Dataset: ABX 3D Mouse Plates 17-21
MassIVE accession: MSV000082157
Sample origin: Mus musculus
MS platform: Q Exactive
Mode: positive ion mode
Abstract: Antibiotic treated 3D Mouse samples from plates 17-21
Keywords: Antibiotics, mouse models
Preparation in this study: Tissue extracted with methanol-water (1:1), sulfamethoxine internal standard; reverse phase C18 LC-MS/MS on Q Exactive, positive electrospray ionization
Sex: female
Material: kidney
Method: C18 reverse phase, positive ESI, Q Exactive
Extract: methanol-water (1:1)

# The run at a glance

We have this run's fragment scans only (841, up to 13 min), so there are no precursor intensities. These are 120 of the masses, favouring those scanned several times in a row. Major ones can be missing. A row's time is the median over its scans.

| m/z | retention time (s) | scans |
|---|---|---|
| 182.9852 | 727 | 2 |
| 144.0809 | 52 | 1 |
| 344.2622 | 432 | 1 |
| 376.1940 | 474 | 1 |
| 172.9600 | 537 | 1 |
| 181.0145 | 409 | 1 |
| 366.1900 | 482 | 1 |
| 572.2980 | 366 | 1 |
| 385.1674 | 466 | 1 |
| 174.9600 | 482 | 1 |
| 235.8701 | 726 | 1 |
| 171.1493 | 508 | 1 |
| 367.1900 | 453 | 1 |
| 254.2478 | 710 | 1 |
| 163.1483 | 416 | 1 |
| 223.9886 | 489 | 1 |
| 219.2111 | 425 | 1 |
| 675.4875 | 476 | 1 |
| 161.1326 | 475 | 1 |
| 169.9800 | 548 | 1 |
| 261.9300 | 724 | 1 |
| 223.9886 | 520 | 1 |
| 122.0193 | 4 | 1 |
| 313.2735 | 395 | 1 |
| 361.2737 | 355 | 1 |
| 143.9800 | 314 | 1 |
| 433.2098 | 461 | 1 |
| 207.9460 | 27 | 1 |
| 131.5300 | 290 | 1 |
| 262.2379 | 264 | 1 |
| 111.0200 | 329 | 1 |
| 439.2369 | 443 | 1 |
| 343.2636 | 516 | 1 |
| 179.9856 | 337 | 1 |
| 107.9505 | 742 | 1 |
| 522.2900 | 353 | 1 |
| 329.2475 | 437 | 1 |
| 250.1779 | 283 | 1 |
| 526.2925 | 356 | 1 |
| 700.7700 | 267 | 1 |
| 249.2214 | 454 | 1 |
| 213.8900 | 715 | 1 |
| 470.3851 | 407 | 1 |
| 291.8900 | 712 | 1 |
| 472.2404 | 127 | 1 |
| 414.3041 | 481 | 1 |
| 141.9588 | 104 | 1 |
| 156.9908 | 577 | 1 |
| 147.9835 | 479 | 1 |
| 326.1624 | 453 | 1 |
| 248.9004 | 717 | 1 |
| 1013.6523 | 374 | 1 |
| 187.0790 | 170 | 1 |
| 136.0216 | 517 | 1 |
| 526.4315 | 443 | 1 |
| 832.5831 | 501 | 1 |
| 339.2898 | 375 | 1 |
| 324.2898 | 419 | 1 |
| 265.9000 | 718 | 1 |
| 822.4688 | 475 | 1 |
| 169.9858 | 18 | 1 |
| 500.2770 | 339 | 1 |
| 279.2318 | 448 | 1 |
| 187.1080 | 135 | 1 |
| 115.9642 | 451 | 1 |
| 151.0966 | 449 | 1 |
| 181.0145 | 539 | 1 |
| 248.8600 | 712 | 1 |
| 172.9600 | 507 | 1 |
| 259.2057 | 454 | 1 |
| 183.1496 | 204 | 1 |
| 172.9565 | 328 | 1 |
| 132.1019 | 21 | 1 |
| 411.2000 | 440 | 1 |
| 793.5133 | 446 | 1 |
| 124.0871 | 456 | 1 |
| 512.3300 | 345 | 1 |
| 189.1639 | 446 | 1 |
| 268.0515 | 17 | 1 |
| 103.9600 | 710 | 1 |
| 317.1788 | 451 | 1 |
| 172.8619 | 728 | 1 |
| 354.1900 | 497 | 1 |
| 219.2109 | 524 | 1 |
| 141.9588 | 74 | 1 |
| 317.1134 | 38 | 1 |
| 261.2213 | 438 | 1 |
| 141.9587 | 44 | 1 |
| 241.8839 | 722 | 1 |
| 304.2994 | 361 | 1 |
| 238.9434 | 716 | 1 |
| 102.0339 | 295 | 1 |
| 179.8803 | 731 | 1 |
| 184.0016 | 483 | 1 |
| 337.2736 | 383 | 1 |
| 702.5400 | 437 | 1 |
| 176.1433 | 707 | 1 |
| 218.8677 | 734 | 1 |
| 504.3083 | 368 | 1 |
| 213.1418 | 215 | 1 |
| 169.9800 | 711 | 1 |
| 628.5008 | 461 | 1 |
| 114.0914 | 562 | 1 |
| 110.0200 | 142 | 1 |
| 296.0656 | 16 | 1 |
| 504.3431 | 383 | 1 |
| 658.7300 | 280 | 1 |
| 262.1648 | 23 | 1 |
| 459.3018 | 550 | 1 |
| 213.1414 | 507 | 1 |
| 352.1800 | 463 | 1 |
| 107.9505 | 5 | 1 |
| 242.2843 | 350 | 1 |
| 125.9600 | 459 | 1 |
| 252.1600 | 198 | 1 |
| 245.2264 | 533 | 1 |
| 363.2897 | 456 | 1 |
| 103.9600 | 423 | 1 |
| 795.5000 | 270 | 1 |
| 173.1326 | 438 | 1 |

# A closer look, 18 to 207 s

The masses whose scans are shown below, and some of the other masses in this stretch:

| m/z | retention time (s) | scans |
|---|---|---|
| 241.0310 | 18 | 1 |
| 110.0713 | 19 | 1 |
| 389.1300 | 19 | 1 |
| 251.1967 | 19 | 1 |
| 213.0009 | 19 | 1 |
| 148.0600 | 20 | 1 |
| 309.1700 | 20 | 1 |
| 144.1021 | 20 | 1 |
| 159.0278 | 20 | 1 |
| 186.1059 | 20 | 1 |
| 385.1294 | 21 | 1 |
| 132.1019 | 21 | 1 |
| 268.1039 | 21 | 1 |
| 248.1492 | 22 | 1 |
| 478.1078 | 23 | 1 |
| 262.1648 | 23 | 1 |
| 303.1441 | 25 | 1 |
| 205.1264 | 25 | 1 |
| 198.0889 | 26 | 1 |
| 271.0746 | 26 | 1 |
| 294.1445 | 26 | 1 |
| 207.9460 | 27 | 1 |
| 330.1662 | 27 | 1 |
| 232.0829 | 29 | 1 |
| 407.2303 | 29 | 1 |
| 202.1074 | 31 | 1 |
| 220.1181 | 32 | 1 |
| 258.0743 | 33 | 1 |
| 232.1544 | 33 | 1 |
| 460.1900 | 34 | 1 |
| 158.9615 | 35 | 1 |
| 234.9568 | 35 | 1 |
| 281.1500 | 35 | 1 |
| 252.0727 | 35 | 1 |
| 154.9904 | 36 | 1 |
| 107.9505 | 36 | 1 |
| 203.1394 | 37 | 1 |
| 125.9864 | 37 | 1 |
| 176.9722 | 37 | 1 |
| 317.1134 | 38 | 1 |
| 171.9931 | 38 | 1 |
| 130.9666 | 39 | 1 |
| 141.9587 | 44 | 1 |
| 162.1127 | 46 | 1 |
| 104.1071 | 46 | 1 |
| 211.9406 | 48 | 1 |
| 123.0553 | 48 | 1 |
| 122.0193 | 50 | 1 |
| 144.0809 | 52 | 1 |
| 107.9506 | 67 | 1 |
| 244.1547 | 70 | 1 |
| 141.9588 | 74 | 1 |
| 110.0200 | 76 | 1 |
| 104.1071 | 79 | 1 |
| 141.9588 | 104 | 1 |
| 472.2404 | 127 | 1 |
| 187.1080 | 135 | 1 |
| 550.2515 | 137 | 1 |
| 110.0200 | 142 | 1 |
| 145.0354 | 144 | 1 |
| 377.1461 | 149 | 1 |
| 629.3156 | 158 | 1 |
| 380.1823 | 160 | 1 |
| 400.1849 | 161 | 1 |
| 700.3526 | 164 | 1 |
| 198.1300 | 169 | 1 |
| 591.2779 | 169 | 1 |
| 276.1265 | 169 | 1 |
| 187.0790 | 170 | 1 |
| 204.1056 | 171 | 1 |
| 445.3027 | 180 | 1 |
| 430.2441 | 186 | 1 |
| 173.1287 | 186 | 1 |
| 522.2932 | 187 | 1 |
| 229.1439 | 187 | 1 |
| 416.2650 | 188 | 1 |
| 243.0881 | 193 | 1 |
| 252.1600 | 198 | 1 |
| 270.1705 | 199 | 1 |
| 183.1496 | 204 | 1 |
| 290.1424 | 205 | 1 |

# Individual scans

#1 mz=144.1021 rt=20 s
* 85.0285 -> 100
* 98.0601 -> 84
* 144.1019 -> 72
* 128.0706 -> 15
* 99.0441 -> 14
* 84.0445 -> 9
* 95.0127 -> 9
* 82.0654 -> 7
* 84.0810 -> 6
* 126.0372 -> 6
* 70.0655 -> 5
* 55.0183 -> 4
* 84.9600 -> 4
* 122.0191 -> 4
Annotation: The ion is C7H14NO2+. Confidence 0.98.
Peak assignments:
- 55.0183: C3H3O+
- 70.0655: C4H8N+
- 82.0654: C5H8N+
- 84.0445: C4H6NO+
- 84.0810: C5H10N+
- 85.0285: C4H5O2+
- 98.0601: C5H8NO+
- 99.0441: C5H7O2+
- 128.0706: C6H10NO2+
- 144.1019: C7H14NO2+ precursor

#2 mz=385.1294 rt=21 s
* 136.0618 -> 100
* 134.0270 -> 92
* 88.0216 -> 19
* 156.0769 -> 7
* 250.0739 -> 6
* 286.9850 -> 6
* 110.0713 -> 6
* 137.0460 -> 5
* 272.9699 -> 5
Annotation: Level 2: S-adenosylhomocysteine | C14H20N6O5S | [M+H]+ | Nc1ncnc2c1ncn2C1OC(CSCCC(N)C(=O)O)C(O)C1O.
Peak assignments:
- 88.0216: C3H6NS+
- 134.0270: C4H8NO2S+
- 136.0618: C5H6N5+ protonated adenine
- 250.0739: C9H16NO5S+

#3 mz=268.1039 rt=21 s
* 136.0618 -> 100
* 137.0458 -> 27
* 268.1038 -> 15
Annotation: Likely formula C10H13N5O4 ([M+H]+, ion C10H14N5O4+). Confidence 0.77.
Candidates for C10H13N5O4 [M+H]+, with the chance of each:
- Adenosine, Nc1ncnc2c1ncn2C1OC(CO)C(O)C1O 0.38
- 2-(hydroxymethyl)-5-(2-imino-1H-purin-9-yl)oxolane-3,4-diol, N=c1nc2c(c[nH]1)ncn2C1OC(CO)C(O)C1O 0.06
- 2-(6-aminopurin-9-yl)-5-methoxyoxolane-3,4-diol, COC1OC(n2cnc3c(N)ncnc32)C(O)C1O 0.05
- 2-(6-aminopurin-9-yl)oxane-3,4,5-triol, Nc1ncnc2c1ncn2C1OCC(O)C(O)C1O 0.04
- not listed 0.47
Peak assignments:
- 136.0618: C5H6N5+
- 137.0458: C5H5N4O+
- 268.1038: C10H14N5O4+ precursor

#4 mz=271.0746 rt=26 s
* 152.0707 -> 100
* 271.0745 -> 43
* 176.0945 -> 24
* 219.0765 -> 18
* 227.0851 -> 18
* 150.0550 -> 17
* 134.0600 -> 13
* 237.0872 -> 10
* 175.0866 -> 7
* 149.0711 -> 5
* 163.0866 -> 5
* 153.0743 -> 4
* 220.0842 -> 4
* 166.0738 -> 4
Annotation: Tentatively Cc1ncc(CO)c(C2NC(C(=O)O)CS2)c1O (C11H14N2O4S, [M+H]+). Confidence 0.55.
Candidates for C11H14N2O4S [M+H]+, with the chance of each:
- Cc1ncc(CO)c(C2NC(C(=O)O)CS2)c1O 0.55
- Cc1ncc(CO)c(C=NC(CS)C(=O)O)c1O (in silico) 0.07
- not listed 0.38
Peak assignments:
- 134.0600: C8H8NO+
- 149.0711: C8H9N2O+
- 150.0550: C8H8NO2+
- 152.0707: C8H10NO2+
- 163.0866: C9H11N2O+
- 175.0866: C10H11N2O+
- 176.0945: C10H12N2O+•
- 219.0765: C11H11N2O3+
- 227.0851: C10H15N2O2S+
- 237.0872: C11H13N2O4+
- 271.0745: C11H15N2O4S+ precursor

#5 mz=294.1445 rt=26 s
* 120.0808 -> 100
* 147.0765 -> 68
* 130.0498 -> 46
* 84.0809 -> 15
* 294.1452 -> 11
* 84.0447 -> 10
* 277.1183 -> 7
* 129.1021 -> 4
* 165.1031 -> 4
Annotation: Putatively Phe-Gln (C14H19N3O4, [M+H]+): NC(=O)CCC(NC(=O)C(N)Cc1ccccc1)C(=O)O.
Peak assignments:
- 84.0447: C4H6NO+
- 84.0809: C5H10N+
- 120.0808: C8H10N+ phenylalanine immonium
- 129.1021: C6H13N2O+
- 130.0498: C5H8NO3+
- 147.0765: C5H11N2O3+
- 165.1031: C9H13N2O+
- 277.1183: C14H17N2O4+
- 294.1452: C14H20N3O4+ precursor

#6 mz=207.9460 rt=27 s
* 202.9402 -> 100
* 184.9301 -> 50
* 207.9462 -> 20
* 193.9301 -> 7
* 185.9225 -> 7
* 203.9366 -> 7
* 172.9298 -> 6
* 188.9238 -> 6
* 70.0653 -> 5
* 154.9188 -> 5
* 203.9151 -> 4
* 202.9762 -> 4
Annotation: Reads as inorganic or metal-containing ion. Confidence 0.80.

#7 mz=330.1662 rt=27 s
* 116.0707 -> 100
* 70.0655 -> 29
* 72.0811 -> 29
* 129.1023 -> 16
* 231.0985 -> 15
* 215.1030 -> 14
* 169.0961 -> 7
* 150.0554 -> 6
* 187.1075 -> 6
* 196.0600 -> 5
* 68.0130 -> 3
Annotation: [M+H]+ of C14H23N3O6; probably Val-Asp-Pro, CC(C)C(N)C(=O)NC(CC(=O)O)C(=O)N1CCCC1C(=O)O or a near isomer. Confidence 0.76.
Peak assignments:
- 70.0655: C4H8N+
- 72.0811: C4H10N+
- 116.0707: C5H10NO2+
- 129.1023: C6H13N2O+
- 150.0554: C8H8NO2+
- 187.1075: C8H15N2O3+
- 196.0600: C9H10NO4+
- 215.1030: C9H15N2O4+
- 231.0985: C9H15N2O5+

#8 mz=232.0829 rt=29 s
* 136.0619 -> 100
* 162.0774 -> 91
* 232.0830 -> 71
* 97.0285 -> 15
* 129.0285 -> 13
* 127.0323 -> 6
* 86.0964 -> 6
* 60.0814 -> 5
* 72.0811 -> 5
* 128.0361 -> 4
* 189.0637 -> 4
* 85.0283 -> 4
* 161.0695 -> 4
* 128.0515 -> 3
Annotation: The ion is C10H10N5O2+. Confidence 0.98.
Peak assignments:
- 97.0285: C5H5O2+
- 136.0619: C5H6N5+
- 162.0774: C7H8N5+
- 232.0830: C10H10N5O2+ precursor

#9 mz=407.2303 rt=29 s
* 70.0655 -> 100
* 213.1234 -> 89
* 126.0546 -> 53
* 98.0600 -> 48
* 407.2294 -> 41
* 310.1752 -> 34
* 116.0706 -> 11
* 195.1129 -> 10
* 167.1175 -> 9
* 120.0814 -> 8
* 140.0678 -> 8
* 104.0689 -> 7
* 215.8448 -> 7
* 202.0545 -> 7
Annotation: Likely formula C20H30N4O5 ([M+H]+, ion C20H31N4O5+). Confidence 0.95.
Candidates for C20H30N4O5 [M+H]+, with the chance of each:
- O=C(O)C1CCCN1C(=O)C1CCCN1C(=O)C1CCCN1C(=O)C1CCCN1 (in silico) 0.22
- O=C(OC(=O)C1CCCN1C(=O)C1CCCN1)C1CCCN1C(=O)C1CCCN1 0.04
- not listed 0.74
Peak assignments:
- 70.0655: C4H8N+
- 98.0600: C5H8NO+
- 116.0706: C5H10NO2+
- 120.0814: C8H10N+
- 126.0546: C6H8NO2+
- 167.1175: C9H15N2O+
- 195.1129: C10H15N2O2+
- 213.1234: C10H17N2O3+
- 310.1752: C15H24N3O4+
- 407.2294: C20H31N4O5+ precursor

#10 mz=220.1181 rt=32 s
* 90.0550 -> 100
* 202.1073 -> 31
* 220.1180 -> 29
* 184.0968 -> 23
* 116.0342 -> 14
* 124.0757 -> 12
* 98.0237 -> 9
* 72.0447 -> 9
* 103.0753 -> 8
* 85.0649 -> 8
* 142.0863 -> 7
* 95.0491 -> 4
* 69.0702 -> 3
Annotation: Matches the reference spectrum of pantothenic acid. Formula C9H17NO5, ion [M+H]+, structure CC(C)(CO)C(O)C(=O)NCCC(=O)O.
Peak assignments:
- 69.0702: C5H9+
- 72.0447: C3H6NO+
- 85.0649: C5H9O+
- 90.0550: C3H8NO2+
- 95.0491: C6H7O+
- 98.0237: C4H4NO2+
- 103.0753: C5H11O2+
- 116.0342: C4H6NO3+
- 124.0757: C7H10NO+
- 142.0863: C7H12NO2+
- 184.0968: C9H14NO3+
- 202.1073: C9H16NO4+
- 220.1180: C9H18NO5+ precursor

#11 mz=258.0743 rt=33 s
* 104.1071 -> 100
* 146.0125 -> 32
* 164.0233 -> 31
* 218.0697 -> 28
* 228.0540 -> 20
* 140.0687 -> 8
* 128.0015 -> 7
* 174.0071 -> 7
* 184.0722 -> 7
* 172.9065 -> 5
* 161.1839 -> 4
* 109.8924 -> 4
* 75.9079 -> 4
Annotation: Appears at about the same time as scan 10, and together they fit one molecule, C9H17NO5, as [M+H]+ there and [M+K]+ here. Likely pantothenic acid, CC(C)(CO)C(O)C(=O)NCCC(=O)O (C9H17NO5, [M+K]+). This ion alone may not settle the call. Confidence 0.73.
Peak assignments:
- 104.1071: C5H14NO+
- 146.0125: C7H7KO+•

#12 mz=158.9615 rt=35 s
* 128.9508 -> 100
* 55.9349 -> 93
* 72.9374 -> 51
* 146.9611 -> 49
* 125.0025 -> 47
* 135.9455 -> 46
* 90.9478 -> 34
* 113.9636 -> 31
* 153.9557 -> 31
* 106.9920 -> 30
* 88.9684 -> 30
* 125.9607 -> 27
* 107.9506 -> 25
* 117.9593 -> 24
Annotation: Reads as salt cluster ion. Confidence 0.80.

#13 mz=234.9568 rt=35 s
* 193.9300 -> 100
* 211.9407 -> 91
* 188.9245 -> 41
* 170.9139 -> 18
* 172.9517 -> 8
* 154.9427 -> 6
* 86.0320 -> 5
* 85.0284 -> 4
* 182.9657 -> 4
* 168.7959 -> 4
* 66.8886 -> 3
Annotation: Reads as inorganic or metal-containing ion. Confidence 0.80.

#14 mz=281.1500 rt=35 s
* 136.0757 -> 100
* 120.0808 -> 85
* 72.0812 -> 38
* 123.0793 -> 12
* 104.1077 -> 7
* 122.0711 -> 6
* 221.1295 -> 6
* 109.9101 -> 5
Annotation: Likely formula C14H20N2O4 ([M+H]+, ion C14H21N2O4+). Confidence 0.96. Likely class: Carboxylic acids and derivatives.
Candidates for C14H20N2O4 [M+H]+, with the chance of each:
- Val-Tyr, CC(C)C(N)C(=O)NC(Cc1ccc(O)cc1)C(=O)O 0.11
- not listed 0.89
Peak assignments:
- 72.0812: C4H10N+
- 104.1077: C5H14NO+
- 120.0808: C8H10N+
- 136.0757: C8H10NO+
- 221.1295: C12H17N2O2+

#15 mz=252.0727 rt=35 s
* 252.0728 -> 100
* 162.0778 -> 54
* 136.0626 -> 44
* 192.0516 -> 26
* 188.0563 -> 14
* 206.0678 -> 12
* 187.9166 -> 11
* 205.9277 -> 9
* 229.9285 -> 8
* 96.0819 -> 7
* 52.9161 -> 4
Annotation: Tentatively 2-(9H-purin-6-ylamino)butanedioic acid, O=C(O)CC(Nc1ncnc2[nH]cnc12)C(=O)O (C9H9N5O4, [M+H]+). Confidence 0.68.
Candidates for C9H9N5O4 [M+H]+, with the chance of each:
- 2-(9H-purin-6-ylamino)butanedioic acid, O=C(O)CC(Nc1ncnc2[nH]cnc12)C(=O)O 0.68
- not listed 0.32
Peak assignments:
- 136.0626: C5H6N5+
- 162.0778: C7H8N5+
- 188.0563: C8H6N5O+
- 192.0516: C7H6N5O2+
- 206.0678: C8H8N5O2+
- 252.0728: C9H10N5O4+ precursor

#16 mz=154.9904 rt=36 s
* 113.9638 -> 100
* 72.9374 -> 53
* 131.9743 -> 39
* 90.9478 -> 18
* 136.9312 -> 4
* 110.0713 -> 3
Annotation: Reads as inorganic or metal-containing ion. Confidence 0.80.

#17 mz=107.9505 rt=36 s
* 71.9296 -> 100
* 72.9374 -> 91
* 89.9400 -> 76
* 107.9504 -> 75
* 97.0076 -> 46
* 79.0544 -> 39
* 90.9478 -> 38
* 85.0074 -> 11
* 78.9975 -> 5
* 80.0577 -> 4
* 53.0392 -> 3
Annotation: Reads as inorganic or metal-containing ion. Confidence 0.80.

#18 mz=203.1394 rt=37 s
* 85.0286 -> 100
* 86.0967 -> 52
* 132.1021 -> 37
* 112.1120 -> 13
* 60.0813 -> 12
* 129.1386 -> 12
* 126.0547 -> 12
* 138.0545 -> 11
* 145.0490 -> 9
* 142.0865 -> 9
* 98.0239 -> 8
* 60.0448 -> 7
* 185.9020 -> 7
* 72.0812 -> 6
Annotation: Ion formula probably C9H19N2O3+. Confidence 0.73.
Peak assignments:
- 60.0448: C2H6NO+
- 60.0813: C3H10N+
- 72.0812: C4H10N+
- 85.0286: C4H5O2+
- 86.0967: C5H12N+
- 98.0239: C4H4NO2+
- 112.1120: C7H14N+
- 126.0547: C6H8NO2+
- 129.1386: C7H17N2+
- 132.1021: C6H14NO2+
- 142.0865: C7H12NO2+

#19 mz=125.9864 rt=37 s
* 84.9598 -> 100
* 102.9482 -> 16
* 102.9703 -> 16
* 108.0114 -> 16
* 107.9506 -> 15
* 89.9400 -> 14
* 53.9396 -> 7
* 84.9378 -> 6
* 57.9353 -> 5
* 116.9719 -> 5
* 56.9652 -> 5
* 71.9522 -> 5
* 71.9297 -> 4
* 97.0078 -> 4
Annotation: Reads as inorganic or metal-containing ion. Confidence 0.80.

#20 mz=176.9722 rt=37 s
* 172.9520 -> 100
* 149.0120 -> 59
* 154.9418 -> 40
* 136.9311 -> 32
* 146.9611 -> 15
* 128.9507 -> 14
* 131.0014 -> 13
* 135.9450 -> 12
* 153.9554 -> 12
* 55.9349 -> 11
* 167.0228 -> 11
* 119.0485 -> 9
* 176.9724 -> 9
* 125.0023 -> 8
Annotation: Reads as inorganic or metal-containing ion. Confidence 0.80.

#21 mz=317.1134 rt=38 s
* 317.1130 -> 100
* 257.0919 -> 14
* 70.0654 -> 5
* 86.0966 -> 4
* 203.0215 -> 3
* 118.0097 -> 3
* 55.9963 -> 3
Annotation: Neutral losses: C2H4O2 to 257.0919. Candidate ion formulas, none certain: C16H17N2O5+ 0.71. If right, neutral C16H16N2O5, [M+H]+. Assuming C16H17N2O5+: assigned ions: 257.0919 C14H13N2O3+, 70.0654 C4H8N+.

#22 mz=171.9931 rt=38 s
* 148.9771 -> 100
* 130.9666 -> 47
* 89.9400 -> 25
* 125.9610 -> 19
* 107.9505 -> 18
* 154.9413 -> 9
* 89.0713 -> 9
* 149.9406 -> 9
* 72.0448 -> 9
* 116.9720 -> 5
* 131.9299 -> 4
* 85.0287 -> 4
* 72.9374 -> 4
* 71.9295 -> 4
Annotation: Reads as inorganic or metal-containing ion. Confidence 0.80.

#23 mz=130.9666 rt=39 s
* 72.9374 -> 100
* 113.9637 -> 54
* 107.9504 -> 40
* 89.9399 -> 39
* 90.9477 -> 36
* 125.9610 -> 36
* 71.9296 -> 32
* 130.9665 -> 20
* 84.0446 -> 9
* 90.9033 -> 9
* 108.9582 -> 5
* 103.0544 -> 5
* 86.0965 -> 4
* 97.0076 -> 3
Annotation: Reads as inorganic or metal-containing ion. Confidence 0.80.

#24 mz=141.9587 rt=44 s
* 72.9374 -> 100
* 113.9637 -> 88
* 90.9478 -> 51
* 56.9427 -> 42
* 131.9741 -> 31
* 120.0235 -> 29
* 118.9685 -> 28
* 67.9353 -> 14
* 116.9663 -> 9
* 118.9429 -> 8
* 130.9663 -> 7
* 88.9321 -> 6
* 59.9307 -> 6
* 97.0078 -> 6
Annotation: Reads as inorganic or metal-containing ion. Confidence 0.80.

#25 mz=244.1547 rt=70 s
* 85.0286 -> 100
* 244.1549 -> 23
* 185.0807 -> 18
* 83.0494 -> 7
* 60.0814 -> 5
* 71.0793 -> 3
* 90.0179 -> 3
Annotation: [M+H]+ of CAR 5:1, C12H21NO4 (rule-based lipid annotation).
Peak assignments:
- 60.0814: C3H10N+
- 83.0494: C5H7O+
- 85.0286: C4H5O2+
- 185.0807: C9H13O4+
- 244.1549: C12H22NO4+ precursor

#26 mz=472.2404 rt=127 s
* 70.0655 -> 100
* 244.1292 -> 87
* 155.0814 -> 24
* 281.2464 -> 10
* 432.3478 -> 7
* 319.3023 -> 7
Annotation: Likely formula C20H33N5O8 ([M+H]+, ion C20H34N5O8+). Confidence 0.94.
Peak assignments:
- 70.0655: C4H8N+
- 155.0814: C7H11N2O2+
- 244.1292: C10H18N3O4+

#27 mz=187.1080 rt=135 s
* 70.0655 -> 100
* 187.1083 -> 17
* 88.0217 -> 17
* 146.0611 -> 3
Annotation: Likely formula C8H14N2O3 ([M+H]+, ion C8H15N2O3+). Confidence 0.97. Likely class: Carboxylic acids and derivatives.
Candidates for C8H14N2O3 [M+H]+, with the chance of each:
- H-pro-ala-oh, CC(NC(=O)C1CCCN1)C(=O)O 0.24
- not listed 0.76
Peak assignments:
- 70.0655: C4H8N+
- 187.1083: C8H15N2O3+ precursor

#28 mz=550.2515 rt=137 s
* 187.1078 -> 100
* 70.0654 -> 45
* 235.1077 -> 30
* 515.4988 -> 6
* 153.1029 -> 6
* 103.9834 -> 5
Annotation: Likely formula C25H35N5O9 ([M+H]+, ion C25H36N5O9+). Confidence 0.96. Likely class: Polypeptides.
Candidates for C25H35N5O9 [M+H]+, with the chance of each:
- CC(NC(=O)C1CCCN1C(=O)C(NC(=O)C(Cc1ccccc1)NC(=O)C(N)CC(=O)O)C(C)O)C(=O)O (in silico) 0.20
- not listed 0.80
Peak assignments:
- 70.0654: C4H8N+
- 153.1029: C8H13N2O+
- 187.1078: C8H15N2O3+
- 235.1077: C12H15N2O3+

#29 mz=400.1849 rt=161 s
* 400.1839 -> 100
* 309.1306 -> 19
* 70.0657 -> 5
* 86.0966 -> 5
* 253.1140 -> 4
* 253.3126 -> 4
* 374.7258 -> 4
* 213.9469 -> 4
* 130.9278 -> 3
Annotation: Likely formula C19H27N3O5 ([M+Na]+, ion C19H27N3NaO5+). This ion alone may not settle the call. Confidence 0.93.
Peak assignments:
- 70.0657: C4H8N+
- 86.0966: C5H12N+
- 309.1306: C12H20N3NaO5+•
- 400.1839: C19H27N3NaO5+ precursor

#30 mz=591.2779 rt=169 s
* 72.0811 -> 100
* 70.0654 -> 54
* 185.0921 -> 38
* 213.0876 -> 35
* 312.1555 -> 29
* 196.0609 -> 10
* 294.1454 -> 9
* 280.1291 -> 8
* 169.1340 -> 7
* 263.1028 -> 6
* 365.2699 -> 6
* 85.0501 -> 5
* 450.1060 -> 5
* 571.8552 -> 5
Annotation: Likely formula C27H38N6O9 ([M+H]+, ion C27H39N6O9+). Confidence 0.96.
Peak assignments:
- 70.0654: C4H8N+
- 72.0811: C4H10N+
- 169.1340: C9H17N2O+
- 185.0921: C8H13N2O3+
- 196.0609: C9H10NO4+
- 263.1028: C13H15N2O4+
- 280.1291: C13H18N3O4+
- 294.1454: C14H20N3O4+
- 312.1555: C14H22N3O5+

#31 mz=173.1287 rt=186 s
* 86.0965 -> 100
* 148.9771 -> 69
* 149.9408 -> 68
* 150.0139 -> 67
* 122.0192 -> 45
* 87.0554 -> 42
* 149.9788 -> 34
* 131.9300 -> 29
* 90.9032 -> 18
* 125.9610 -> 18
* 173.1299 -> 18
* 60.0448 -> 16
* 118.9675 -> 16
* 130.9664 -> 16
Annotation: Ion formula probably C8H17N2O2+. Some main peaks are unassigned, so the spectrum may be mixed.

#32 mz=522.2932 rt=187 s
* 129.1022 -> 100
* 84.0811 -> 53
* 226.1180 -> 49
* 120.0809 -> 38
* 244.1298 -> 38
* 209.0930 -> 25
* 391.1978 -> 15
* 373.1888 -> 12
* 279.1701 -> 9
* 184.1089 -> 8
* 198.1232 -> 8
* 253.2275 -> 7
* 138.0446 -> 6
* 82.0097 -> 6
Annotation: Likely formula C25H39N5O7 ([M+H]+, ion C25H40N5O7+). Confidence 0.95. Likely class: Polypeptides.
Candidates for C25H39N5O7 [M+H]+, with the chance of each:
- CC(C)CC(NC(=O)C(Cc1ccccc1)NC(=O)C(CCCCN)NC(=O)C(N)CC(=O)O)C(=O)O (in silico) 0.05
- CCC(C)C(NC(=O)C(Cc1ccccc1)NC(=O)C(CCCCN)NC(=O)C(N)CC(=O)O)C(=O)O (in silico) 0.05
- not listed 0.90
Peak assignments:
- 84.0811: C5H10N+
- 120.0809: C8H10N+
- 129.1022: C6H13N2O+
- 184.1089: C8H14N3O2+
- 198.1232: C9H16N3O2+
- 209.0930: C10H13N2O3+
- 226.1180: C10H16N3O3+
- 244.1298: C10H18N3O4+
- 253.2275: C15H29N2O+
- 279.1701: C15H23N2O3+
- 391.1978: C19H27N4O5+

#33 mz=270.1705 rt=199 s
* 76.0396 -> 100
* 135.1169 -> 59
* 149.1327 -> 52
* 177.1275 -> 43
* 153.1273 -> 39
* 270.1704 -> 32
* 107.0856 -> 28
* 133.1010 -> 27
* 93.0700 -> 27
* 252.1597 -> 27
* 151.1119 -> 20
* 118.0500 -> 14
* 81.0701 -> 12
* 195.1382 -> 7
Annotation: Likely formula C14H23NO4 ([M+H]+, ion C14H24NO4+). Confidence 0.70.
Candidates for C14H23NO4 [M+H]+, with the chance of each:
- CCCCCC1C(=O)CCC1CC(=O)NCC(=O)O (in silico) 0.12
- not listed 0.88
Peak assignments:
- 76.0396: C2H6NO2+
- 81.0701: C6H9+
- 93.0700: C7H9+
- 107.0856: C8H11+
- 118.0500: C4H8NO3+
- 133.1010: C10H13+
- 135.1169: C10H15+
- 149.1327: C11H17+
- 151.1119: C10H15O+
- 153.1273: C10H17O+
- 177.1275: C12H17O+
- 195.1382: C12H19O2+
- 252.1597: C14H22NO3+
- 270.1704: C14H24NO4+ precursor

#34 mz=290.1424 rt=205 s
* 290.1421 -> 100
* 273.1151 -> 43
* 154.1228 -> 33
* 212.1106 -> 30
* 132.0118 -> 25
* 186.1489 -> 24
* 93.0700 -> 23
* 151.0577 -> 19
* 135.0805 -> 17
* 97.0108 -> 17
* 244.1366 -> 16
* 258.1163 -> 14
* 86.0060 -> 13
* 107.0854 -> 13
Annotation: Likely formula C13H23NO4S ([M+H]+, ion C13H24NO4S+). Confidence 0.99.
Candidates for C13H23NO4S [M+H]+, with the chance of each:
- COC(=O)CCCCCCCC1NC(C(=O)O)CS1 (in silico) 0.19
- not listed 0.81
Peak assignments:
- 86.0060: C3H4NS+
- 93.0700: C7H9+
- 97.0108: C5H5S+
- 107.0854: C8H11+
- 132.0118: C4H6NO2S+
- 135.0805: C9H11O+
- 151.0577: C9H11S+
- 154.1228: C9H16NO+
- 186.1489: C10H20NO2+
- 212.1106: C11H18NOS+
- 244.1366: C12H22NO2S+
- 258.1163: C12H20NO3S+
- 273.1151: C13H21O4S+
- 290.1421: C13H24NO4S+ precursor

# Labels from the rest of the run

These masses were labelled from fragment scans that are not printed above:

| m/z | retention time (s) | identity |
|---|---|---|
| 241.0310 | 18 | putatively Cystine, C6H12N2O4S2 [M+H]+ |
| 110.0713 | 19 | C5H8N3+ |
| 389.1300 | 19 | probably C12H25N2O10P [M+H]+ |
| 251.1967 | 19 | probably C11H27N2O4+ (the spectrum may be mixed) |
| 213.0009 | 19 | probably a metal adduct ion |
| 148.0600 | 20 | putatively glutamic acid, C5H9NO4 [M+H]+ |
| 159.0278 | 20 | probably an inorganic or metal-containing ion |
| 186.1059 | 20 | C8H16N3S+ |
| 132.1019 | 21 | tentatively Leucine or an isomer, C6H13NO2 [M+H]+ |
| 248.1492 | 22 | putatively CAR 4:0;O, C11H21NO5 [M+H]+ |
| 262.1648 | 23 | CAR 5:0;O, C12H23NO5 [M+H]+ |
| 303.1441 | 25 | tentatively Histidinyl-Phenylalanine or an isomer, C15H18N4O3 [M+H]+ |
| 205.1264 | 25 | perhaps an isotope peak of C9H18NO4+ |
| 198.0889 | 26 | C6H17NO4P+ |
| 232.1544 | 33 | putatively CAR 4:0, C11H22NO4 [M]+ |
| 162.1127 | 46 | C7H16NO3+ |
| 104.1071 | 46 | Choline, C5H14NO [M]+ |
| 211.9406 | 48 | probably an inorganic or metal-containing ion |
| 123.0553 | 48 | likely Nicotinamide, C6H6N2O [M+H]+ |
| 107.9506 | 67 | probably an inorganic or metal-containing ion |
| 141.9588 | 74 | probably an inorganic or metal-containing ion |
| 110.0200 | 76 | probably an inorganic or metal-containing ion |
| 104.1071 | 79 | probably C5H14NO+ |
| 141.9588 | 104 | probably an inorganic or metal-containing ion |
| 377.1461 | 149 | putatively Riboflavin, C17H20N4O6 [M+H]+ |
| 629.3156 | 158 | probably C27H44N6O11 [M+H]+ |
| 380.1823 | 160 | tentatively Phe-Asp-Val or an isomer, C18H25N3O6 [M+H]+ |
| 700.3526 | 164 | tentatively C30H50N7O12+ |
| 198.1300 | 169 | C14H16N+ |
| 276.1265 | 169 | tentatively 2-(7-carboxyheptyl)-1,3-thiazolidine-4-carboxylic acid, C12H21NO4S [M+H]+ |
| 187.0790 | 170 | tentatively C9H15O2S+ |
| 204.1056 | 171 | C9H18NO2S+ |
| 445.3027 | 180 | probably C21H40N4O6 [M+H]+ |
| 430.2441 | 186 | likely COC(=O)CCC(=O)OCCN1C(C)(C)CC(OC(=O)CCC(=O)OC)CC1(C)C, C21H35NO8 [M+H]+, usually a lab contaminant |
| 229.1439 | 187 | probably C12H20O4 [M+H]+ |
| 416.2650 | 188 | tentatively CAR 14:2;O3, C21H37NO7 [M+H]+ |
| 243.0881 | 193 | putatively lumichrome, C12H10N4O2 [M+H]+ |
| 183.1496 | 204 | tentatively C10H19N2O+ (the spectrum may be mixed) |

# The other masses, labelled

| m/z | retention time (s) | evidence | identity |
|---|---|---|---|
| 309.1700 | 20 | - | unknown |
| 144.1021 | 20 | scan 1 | C7H14NO2+ |
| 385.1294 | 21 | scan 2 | putatively S-adenosylhomocysteine, C14H20N6O5S [M+H]+ |
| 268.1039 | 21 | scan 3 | probably C10H13N5O4 [M+H]+ |
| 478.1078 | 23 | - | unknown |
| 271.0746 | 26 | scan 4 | tentatively Cc1ncc(CO)c(C2NC(C(=O)O)CS2)c1O, C11H14N2O4S [M+H]+ |
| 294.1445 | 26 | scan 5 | putatively Phe-Gln, C14H19N3O4 [M+H]+ |
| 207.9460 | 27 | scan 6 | probably an inorganic or metal-containing ion |
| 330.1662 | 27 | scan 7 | likely Val-Asp-Pro or an isomer, C14H23N3O6 [M+H]+ |
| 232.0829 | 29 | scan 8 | C10H10N5O2+ |
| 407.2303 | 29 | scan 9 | probably C20H30N4O5 [M+H]+ |
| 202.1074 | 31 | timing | probably [M+H-H2O]+ of the molecule that gives 220.1181 (putatively pantothenic acid) |
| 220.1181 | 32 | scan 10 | putatively pantothenic acid, C9H17NO5 [M+H]+ |
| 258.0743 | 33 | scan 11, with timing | probably [M+K]+ of the molecule that gives 220.1181 (putatively pantothenic acid) |
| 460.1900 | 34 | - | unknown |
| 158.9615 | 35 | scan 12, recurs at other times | probably a salt cluster ion (perhaps background, or a peak's tail) |
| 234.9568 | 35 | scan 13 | probably an inorganic or metal-containing ion |
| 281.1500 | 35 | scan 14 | probably C14H20N2O4 [M+H]+ |
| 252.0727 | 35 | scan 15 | tentatively 2-(9H-purin-6-ylamino)butanedioic acid, C9H9N5O4 [M+H]+ |
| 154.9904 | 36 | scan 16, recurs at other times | probably an inorganic or metal-containing ion (perhaps background, or a peak's tail) |
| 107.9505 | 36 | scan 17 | probably an inorganic or metal-containing ion |
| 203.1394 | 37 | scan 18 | tentatively C9H19N2O3+ |
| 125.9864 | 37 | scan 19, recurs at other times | probably an inorganic or metal-containing ion (perhaps background, or a peak's tail) |
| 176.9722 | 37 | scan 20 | probably an inorganic or metal-containing ion |
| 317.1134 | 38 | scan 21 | unknown |
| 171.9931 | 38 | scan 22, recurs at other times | probably an inorganic or metal-containing ion (perhaps background, or a peak's tail) |
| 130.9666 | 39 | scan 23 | probably an inorganic or metal-containing ion |
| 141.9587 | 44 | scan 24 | probably an inorganic or metal-containing ion |
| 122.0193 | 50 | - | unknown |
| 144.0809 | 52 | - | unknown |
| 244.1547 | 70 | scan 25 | CAR 5:1, C12H21NO4 [M+H]+ |
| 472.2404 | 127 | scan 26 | probably C20H33N5O8 [M+H]+ |
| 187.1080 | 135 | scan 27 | probably C8H14N2O3 [M+H]+ |
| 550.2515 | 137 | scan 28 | probably C25H35N5O9 [M+H]+ |
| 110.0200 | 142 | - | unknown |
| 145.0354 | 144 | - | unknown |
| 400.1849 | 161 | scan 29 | probably C19H27N3O5 [M+Na]+ |
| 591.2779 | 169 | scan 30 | probably C27H38N6O9 [M+H]+ |
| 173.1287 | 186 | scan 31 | tentatively C8H17N2O2+ (the spectrum may be mixed) |
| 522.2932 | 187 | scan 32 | probably C25H39N5O7 [M+H]+ |
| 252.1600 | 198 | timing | probably [M+H-H2O]+ of the molecule that gives 270.1705 (C14H23NO4) |
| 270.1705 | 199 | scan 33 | probably C14H23NO4 [M+H]+ |
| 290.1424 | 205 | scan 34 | probably C13H23NO4S [M+H]+ |

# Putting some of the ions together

- At 32 s, 3 masses probably come from one molecule, putatively pantothenic acid (C9H17NO5): 220.1181 [M+H]+, 258.0743 [M+K]+ and 202.1074 [M+H-H2O]+.
- At 199 s, 2 masses probably come from one molecule, C14H23NO4: 270.1705 [M+H]+ and 252.1600 [M+H-H2O]+.